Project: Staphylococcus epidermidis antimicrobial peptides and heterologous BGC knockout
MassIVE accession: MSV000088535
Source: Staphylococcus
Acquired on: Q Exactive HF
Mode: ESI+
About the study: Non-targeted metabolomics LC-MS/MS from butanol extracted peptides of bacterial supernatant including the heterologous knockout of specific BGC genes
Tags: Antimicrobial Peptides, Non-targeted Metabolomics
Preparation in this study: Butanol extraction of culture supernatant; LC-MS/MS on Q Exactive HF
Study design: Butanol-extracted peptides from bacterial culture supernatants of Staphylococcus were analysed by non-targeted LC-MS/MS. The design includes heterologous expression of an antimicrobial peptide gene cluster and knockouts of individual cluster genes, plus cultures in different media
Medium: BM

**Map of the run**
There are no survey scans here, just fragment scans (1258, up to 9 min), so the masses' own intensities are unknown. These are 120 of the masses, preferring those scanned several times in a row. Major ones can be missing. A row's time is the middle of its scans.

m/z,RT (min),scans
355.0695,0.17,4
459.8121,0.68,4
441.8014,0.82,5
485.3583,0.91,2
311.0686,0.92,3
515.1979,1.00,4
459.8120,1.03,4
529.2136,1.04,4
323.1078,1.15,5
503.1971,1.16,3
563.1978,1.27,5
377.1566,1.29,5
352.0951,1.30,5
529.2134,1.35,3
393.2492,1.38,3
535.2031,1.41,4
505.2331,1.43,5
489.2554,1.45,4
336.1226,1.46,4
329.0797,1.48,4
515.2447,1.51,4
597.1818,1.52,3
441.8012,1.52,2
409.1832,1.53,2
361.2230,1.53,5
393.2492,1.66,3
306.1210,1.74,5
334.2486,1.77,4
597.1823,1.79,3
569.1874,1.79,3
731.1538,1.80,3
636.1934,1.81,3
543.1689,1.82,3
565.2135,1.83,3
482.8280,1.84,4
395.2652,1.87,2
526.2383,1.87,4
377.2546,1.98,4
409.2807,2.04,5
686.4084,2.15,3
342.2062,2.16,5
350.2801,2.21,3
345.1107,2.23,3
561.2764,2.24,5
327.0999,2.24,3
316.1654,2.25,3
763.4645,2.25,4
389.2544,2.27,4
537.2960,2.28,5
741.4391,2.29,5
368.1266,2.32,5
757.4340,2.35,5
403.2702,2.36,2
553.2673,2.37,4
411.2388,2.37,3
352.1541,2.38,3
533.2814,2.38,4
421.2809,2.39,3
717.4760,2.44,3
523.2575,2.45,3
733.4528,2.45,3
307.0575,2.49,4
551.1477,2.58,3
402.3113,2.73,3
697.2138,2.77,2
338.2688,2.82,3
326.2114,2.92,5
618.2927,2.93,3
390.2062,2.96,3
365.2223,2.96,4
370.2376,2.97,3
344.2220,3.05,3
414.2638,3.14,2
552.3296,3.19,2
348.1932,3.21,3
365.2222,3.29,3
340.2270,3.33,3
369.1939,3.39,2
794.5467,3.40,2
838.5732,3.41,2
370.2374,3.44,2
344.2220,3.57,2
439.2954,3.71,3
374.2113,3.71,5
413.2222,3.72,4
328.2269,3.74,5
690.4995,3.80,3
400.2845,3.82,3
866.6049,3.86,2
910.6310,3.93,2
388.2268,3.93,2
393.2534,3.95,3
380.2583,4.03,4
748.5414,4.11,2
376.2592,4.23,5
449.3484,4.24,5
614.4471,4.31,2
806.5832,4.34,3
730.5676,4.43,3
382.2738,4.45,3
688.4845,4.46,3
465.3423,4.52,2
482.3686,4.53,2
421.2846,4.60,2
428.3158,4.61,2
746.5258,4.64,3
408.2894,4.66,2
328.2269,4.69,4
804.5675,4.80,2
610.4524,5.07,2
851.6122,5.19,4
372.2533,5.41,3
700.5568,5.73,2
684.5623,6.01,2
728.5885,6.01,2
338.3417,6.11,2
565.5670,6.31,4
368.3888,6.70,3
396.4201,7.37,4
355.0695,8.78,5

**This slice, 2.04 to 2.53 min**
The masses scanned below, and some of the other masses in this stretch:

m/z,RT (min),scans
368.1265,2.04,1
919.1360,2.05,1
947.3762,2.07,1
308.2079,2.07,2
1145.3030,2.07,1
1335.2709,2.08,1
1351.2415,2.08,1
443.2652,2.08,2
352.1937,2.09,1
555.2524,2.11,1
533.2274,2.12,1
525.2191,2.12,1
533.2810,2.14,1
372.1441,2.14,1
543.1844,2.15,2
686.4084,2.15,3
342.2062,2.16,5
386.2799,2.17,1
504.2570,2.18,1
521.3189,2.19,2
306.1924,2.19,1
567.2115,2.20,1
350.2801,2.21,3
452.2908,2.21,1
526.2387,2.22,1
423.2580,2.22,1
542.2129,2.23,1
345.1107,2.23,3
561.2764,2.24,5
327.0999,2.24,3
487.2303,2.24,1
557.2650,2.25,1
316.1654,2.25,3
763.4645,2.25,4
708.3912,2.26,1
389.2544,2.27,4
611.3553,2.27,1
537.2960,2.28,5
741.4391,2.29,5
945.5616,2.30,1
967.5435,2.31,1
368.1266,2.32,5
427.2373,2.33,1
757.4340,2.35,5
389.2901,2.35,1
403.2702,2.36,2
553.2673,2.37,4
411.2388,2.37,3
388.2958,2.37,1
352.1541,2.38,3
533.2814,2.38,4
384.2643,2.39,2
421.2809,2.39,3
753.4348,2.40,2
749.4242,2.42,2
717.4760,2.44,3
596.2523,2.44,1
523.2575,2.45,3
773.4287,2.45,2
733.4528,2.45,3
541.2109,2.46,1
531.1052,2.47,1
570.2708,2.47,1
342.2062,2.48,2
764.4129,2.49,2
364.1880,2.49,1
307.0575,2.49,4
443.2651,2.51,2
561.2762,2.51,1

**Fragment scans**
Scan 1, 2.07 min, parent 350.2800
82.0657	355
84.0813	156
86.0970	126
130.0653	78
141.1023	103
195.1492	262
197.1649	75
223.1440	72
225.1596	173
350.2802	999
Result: Small ions: 141.1023 C7H13N2O+, 130.0653 C9H8N+, 86.0970 C5H12N+, 84.0813 C5H10N+, 82.0657 C5H8N+. Often a marker: 130.0653 (indole methylene), 86.0970 (leucine or isoleucine immonium), 84.0813 (lysine or pipecolate immonium); isomers are possible.

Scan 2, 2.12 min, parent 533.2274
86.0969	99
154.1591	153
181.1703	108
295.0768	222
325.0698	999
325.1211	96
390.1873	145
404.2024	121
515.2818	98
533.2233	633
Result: Small ions: 154.1591 C10H20N+, 86.0969 C5H12N+.

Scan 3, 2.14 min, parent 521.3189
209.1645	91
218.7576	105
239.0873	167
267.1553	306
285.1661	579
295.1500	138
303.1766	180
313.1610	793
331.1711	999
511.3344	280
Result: No annotation.

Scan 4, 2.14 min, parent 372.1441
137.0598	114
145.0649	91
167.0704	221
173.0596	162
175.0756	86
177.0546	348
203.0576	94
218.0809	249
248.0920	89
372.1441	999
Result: Likely formula C20H21NO6 ([M+H]+, ion C20H22NO6+).
Peak formulas, by exact mass:
137.0598 C8H9O2+
145.0649 C10H9O+
167.0704 C9H11O3+
173.0596 C11H9O2+
175.0756 C11H11O2+
177.0546 C10H9O3+
203.0576 C11H9NO3+•
218.0809 C12H12NO3+
248.0920 C13H14NO4+
372.1441 C20H22NO6+ precursor

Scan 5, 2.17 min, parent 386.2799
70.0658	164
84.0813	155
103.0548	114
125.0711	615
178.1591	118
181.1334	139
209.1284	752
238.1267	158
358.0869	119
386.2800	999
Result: Ranked ion formulas (unconfirmed): C23H36N3O2+, score 0.52. Top candidate: [M+H]+ of C23H35N3O2. Assuming C23H36N3O2+: fragment formulas: 209.1284 C11H17N2O2+, 181.1334 C10H17N2O+, 178.1591 C12H20N+, 125.0711 C6H9N2O+, 103.0548 C8H7+, 84.0813 C5H10N+, 70.0658 C4H8N+.

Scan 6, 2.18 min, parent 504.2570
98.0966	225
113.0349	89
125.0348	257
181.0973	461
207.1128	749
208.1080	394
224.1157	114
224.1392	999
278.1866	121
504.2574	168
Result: Small ions: 125.0348 C5H5N2O2+, 113.0349 C4H5N2O2+, 98.0966 C6H12N+.

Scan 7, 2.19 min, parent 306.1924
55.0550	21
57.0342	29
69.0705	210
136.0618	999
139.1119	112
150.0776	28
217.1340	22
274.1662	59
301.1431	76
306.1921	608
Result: Small ions: 139.1119 C9H15O+, 136.0618 C5H6N5+, 69.0705 C5H9+. Often a marker: 136.0618 (protonated adenine); isomers are possible. Ranked ion formulas (unconfirmed): C15H24N5O2+, score 0.32.

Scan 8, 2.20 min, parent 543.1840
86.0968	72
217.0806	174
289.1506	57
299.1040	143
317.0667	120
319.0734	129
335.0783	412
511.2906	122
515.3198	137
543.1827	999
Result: Small ions: 86.0968 C5H12N+. Often a marker: 86.0968 (leucine or isoleucine immonium); isomers are possible.

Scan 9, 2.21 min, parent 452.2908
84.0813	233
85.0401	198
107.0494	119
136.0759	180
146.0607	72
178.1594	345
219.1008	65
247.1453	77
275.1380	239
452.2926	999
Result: Small ions: 136.0759 C8H10NO+, 107.0494 C7H7O+, 85.0401 C3H5N2O+, 84.0813 C5H10N+. Often a marker: 136.0759 (tyrosine immonium), 84.0813 (lysine or pipecolate immonium); isomers are possible.

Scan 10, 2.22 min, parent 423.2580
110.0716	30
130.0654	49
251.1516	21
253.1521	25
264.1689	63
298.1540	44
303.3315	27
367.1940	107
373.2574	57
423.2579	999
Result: Small ions: 130.0654 C9H8N+, 110.0716 C5H8N3+. Often a marker: 130.0654 (indole methylene), 110.0716 (histidine immonium); isomers are possible.

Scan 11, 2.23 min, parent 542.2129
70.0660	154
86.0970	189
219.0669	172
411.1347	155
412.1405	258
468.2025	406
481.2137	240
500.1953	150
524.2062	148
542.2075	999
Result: Small ions: 86.0970 C5H12N+. Often a marker: 86.0970 (leucine or isoleucine immonium); isomers are possible.

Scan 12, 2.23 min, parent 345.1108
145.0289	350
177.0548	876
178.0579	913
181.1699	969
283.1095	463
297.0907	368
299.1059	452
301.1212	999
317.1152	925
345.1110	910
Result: Losses from the precursor: CO2 to 301.1212, CH2O2 to 299.1059.

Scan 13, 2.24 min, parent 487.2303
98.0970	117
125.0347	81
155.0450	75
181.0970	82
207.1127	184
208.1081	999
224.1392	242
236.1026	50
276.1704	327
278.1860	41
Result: Small ions: 125.0347 C5H5N2O2+, 98.0970 C6H12N+.

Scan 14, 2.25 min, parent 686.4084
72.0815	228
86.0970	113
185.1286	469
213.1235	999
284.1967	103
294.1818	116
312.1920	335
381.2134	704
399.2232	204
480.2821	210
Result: Ion formula probably C31H56N7O10+. The call may need more than this one scan.
Peak formulas, by exact mass:
72.0815 C4H10N+
86.0970 C5H12N+
185.1286 C9H17N2O2+
213.1235 C10H17N2O3+
294.1818 C15H24N3O3+
312.1920 C15H26N3O4+
399.2232 C17H35O10+

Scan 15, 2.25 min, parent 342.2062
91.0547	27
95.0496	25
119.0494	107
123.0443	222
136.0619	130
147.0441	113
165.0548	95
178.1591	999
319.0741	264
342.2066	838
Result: Ion formula C21H28NO3+; adduct and structure open.
Peak formulas, by exact mass:
119.0494 C8H7O+
123.0443 C7H7O2+
147.0441 C9H7O2+
165.0548 C9H9O3+
178.1591 C12H20N+
342.2066 C21H28NO3+ precursor

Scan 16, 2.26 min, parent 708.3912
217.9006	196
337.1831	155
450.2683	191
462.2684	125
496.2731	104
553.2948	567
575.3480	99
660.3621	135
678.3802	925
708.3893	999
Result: Best formula C36H51FN9O3P as [M+H]+; not identified further.

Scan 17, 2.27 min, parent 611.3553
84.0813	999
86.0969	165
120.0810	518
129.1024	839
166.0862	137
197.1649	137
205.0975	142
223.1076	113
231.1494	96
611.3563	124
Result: Likely formula C32H46N6O6 ([M+H]+, ion C32H47N6O6+). Class: Polypeptides.
Peak formulas, by exact mass:
84.0813 C5H10N+
86.0969 C5H12N+
120.0810 C8H10N+
129.1024 C6H13N2O+
166.0862 C9H12NO2+
197.1649 C11H21N2O+
205.0975 C11H13N2O2+
223.1076 C11H15N2O3+
231.1494 C14H19N2O+
611.3563 C32H47N6O6+ precursor

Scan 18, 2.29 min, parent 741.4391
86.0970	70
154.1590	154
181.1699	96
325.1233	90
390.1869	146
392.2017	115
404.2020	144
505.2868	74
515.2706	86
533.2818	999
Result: Small ions: 154.1590 C10H20N+, 86.0970 C5H12N+.

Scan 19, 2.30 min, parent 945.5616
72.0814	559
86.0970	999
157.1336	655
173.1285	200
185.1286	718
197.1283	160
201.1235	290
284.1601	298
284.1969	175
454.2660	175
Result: Small ions: 173.1285 C8H17N2O2+, 157.1336 C8H17N2O+, 86.0970 C5H12N+, 72.0814 C4H10N+. Often a marker: 86.0970 (leucine or isoleucine immonium); isomers are possible.

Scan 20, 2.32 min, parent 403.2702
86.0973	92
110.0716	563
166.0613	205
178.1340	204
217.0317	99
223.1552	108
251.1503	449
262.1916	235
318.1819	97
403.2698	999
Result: Ion formula probably C22H35N4O3+.
Peak formulas, by exact mass:
86.0973 C5H12N+
110.0716 C5H8N3+
166.0613 C7H8N3O2+
178.1340 C10H16N3+
223.1552 C11H19N4O+
251.1503 C12H19N4O2+
262.1916 C15H24N3O+
318.1819 C17H24N3O3+ loss of C5H11N
403.2698 C22H35N4O3+ precursor

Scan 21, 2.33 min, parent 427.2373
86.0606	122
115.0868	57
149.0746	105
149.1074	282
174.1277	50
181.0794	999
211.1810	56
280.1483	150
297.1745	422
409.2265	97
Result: Ranked ion formulas (unconfirmed): C20H35N4O4S+, score 0.53. Top candidate: [M+H]+ of C20H34N4O4S. Assuming C20H35N4O4S+: assigned product ions: 297.1745 C14H25N4OS+, 280.1483 C14H22N3OS+, 211.1810 C12H23N2O+, 181.0794 C9H13N2S+, 174.1277 C12H16N+, 149.1074 C9H13N2+, 149.0746 C5H13N2OS+, 115.0868 C5H11N2O+, 86.0606 C4H8NO+.

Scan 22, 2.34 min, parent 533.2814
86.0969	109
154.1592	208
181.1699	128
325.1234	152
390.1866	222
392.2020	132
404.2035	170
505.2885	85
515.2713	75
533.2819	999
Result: Losses from the precursor: H2O to 515.2713, CO to 505.2885. Small ions: 154.1592 C10H20N+, 86.0969 C5H12N+. Often a marker: 86.0969 (leucine or isoleucine immonium); isomers are possible.

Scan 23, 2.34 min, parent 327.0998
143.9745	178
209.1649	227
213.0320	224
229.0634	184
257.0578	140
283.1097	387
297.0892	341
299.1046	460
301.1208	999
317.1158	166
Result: Probably not a sample metabolite as such: iron adduct ion, FeC13H23N2O4+.

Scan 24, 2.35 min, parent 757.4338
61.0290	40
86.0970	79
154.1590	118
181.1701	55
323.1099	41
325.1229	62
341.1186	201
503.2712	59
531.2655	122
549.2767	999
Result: Small ions: 154.1590 C10H20N+, 86.0970 C5H12N+.

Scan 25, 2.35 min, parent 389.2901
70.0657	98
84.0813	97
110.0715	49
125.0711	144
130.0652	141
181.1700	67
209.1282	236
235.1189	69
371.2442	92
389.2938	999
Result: Small ions: 130.0652 C9H8N+, 125.0711 C6H9N2O+, 110.0715 C5H8N3+, 84.0813 C5H10N+, 70.0657 C4H8N+. Often a marker: 130.0652 (indole methylene), 110.0715 (histidine immonium), 84.0813 (lysine or pipecolate immonium); isomers are possible.

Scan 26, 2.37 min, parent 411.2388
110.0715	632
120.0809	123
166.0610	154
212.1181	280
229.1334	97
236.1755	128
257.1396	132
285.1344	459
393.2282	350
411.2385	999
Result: Likely formula C23H30N4O3 ([M+H]+, ion C23H31N4O3+).
Peak formulas, by exact mass:
110.0715 C5H8N3+
120.0809 C8H10N+
166.0610 C7H8N3O2+
212.1181 C13H14N3+
229.1334 C14H17N2O+
236.1755 C13H22N3O+
257.1396 C14H17N4O+
285.1344 C15H17N4O2+
411.2385 C23H31N4O3+ precursor

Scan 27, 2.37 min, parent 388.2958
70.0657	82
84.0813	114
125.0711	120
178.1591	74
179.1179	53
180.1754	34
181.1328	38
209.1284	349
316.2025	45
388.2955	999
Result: Ranked ion formulas (unconfirmed): C23H38N3O2+, score 0.63. Top candidate: [M+H]+ of C23H37N3O2. Assuming C23H38N3O2+: peaks explained: 316.2025 C18H26N3O2+, 209.1284 C11H17N2O2+, 180.1754 C12H22N+, 179.1179 C10H15N2O+, 178.1591 C12H20N+, 125.0711 C6H9N2O+, 84.0813 C5H10N+, 70.0657 C4H8N+.

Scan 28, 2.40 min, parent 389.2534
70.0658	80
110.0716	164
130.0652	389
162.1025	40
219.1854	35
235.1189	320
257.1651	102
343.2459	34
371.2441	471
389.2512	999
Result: Losses from the precursor: H2O to 371.2441. Small ions: 130.0652 C9H8N+, 110.0716 C5H8N3+, 70.0658 C4H8N+. Often a marker: 130.0652 (indole methylene), 110.0716 (histidine immonium), 70.0658 (proline immonium); isomers are possible.

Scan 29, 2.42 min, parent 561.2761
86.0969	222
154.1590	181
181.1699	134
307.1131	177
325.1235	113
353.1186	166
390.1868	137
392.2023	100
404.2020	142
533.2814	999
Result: Small ions: 154.1590 C10H20N+, 86.0969 C5H12N+. Often a marker: 86.0969 (leucine or isoleucine immonium); isomers are possible. Ranked ion formulas (unconfirmed): C36H37N2O4+, score 0.22.

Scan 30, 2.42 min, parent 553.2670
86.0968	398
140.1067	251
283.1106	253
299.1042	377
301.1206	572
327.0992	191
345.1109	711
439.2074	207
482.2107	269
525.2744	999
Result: Losses from the precursor: CO to 525.2744. Small ions: 86.0968 C5H12N+. Often a marker: 86.0968 (leucine or isoleucine immonium); isomers are possible. Ranked ion formulas (unconfirmed): C27H42N2O8P+, score 0.10.

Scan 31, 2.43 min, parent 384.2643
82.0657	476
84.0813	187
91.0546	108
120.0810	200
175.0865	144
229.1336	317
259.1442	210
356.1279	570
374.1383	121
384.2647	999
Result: Ion formula probably C23H34N3O2+.
Peak formulas, by exact mass:
82.0657 C5H8N+
84.0813 C5H10N+
91.0546 C7H7+
120.0810 C8H10N+
175.0865 C10H11N2O+
229.1336 C14H17N2O+
259.1442 C15H19N2O2+
384.2647 C23H34N3O2+ precursor

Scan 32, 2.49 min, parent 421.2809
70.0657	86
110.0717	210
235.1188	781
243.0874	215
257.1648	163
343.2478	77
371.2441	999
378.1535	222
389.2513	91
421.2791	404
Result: Likely formula C22H36N4O4 ([M+H]+, ion C22H37N4O4+).
Peak formulas, by exact mass:
70.0657 C4H8N+
110.0717 C5H8N3+
235.1188 C11H15N4O2+
257.1648 C16H21N2O+
371.2441 C21H31N4O2+
421.2791 C22H37N4O4+ precursor

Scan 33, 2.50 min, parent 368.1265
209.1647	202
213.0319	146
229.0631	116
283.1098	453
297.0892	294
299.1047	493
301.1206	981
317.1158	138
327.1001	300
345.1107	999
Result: Probably not a sample metabolite as such: iron adduct ion, FeC15H26N3O4+.

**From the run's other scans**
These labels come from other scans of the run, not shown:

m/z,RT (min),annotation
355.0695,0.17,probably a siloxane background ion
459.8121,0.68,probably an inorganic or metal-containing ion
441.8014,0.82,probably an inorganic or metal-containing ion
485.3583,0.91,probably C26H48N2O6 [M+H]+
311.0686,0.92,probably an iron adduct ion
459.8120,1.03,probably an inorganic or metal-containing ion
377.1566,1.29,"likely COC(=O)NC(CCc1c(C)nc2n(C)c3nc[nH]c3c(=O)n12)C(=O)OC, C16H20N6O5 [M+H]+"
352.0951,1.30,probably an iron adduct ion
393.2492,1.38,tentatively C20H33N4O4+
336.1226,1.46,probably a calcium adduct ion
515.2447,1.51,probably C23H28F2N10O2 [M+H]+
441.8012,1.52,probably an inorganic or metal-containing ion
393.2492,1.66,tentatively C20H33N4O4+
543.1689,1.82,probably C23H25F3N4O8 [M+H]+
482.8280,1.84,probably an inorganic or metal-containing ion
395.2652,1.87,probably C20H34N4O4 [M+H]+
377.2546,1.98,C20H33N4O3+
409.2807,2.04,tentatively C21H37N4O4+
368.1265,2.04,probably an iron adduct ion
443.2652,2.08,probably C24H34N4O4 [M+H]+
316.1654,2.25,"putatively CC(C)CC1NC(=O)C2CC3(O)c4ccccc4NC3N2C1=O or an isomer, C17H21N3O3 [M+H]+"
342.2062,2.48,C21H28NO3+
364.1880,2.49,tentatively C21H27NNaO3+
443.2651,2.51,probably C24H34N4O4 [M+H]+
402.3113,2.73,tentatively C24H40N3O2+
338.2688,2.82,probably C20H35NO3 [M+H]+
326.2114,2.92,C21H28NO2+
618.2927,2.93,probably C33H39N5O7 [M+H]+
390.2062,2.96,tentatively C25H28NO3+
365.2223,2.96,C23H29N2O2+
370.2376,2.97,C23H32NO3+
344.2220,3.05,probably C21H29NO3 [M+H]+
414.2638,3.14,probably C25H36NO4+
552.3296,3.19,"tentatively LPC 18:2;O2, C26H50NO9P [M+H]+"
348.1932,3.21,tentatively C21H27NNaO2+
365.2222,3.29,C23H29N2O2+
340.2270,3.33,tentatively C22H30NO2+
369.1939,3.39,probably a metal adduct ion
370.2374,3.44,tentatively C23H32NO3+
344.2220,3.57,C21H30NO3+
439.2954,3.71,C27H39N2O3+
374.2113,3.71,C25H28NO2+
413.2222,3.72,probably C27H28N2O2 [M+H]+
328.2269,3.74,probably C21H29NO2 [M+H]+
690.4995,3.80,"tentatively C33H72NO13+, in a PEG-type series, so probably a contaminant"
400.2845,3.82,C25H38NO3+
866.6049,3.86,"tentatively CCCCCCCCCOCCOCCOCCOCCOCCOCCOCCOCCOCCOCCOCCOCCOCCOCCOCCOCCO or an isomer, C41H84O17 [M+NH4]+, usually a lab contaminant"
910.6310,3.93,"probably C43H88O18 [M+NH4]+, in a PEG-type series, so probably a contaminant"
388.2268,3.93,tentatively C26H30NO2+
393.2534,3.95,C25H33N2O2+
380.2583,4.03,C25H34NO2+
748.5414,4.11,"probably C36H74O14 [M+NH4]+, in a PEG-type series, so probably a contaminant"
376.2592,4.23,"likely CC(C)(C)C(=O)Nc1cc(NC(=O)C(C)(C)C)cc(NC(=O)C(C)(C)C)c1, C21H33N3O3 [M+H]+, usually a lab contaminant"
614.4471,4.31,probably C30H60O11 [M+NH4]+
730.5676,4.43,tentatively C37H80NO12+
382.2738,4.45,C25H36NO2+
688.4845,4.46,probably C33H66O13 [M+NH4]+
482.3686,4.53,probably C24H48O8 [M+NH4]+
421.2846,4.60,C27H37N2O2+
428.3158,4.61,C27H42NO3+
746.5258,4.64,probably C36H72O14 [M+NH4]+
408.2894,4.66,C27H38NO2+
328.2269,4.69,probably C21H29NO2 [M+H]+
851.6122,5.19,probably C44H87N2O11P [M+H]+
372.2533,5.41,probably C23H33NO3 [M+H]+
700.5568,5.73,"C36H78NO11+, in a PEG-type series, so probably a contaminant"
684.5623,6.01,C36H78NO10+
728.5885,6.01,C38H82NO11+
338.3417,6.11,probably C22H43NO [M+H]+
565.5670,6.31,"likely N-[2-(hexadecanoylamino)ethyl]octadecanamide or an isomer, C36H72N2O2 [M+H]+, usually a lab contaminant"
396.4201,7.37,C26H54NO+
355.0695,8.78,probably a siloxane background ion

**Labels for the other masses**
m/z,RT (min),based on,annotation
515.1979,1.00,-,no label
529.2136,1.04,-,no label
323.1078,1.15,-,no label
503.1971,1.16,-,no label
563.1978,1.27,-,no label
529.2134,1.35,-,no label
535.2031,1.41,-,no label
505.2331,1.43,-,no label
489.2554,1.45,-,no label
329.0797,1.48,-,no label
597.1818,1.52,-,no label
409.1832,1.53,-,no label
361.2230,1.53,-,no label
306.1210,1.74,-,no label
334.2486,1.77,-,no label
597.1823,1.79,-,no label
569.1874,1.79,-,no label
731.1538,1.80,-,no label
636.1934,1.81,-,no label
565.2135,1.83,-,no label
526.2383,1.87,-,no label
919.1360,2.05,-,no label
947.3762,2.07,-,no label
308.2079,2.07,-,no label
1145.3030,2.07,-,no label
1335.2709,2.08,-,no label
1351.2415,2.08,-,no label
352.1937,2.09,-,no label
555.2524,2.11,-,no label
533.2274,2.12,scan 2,no label
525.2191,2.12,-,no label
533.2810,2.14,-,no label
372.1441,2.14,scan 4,probably C20H21NO6 [M+H]+
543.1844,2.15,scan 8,no label
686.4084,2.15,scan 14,tentatively C31H56N7O10+
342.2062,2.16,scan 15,C21H28NO3+
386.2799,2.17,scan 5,no label
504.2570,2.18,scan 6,no label
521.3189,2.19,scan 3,no label
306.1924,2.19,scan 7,no label
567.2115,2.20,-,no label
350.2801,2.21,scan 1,no label
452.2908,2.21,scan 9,no label
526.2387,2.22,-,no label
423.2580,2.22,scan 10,no label
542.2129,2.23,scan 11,no label
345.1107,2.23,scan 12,no label
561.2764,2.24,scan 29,no label
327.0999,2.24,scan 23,probably an iron adduct ion
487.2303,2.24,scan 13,no label
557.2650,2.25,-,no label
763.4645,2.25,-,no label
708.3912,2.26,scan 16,probably C36H51FN9O3P [M+H]+
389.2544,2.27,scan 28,no label
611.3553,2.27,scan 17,probably C32H46N6O6 [M+H]+
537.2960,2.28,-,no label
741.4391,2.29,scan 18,no label
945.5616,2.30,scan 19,no label
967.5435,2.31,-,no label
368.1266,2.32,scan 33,probably an iron adduct ion
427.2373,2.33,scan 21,no label
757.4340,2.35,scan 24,no label
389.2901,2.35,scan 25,no label
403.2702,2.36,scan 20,tentatively C22H35N4O3+
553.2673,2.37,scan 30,no label
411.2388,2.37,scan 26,probably C23H30N4O3 [M+H]+
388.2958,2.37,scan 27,no label
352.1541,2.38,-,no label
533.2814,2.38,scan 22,no label
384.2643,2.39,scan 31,tentatively C23H34N3O2+
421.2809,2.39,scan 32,probably C22H36N4O4 [M+H]+
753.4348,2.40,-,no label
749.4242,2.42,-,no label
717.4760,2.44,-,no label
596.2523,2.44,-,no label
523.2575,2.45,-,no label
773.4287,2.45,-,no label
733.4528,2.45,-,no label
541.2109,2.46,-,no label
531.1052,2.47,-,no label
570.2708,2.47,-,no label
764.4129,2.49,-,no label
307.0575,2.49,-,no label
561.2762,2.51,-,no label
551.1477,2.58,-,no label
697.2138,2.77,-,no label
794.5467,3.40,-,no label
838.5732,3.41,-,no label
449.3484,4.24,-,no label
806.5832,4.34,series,"probably an ethoxylated polymer, in a series with steps of C2H4O"
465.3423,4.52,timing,probably [M+H]+ of the molecule that gives 482.3686 (C24H48O8)
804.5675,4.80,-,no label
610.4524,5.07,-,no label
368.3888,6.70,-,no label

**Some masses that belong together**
- At 4.53 min, 2 masses probably come from one molecule, C24H48O8: 482.3686 [M+NH4]+ and 465.3423 [M+H]+.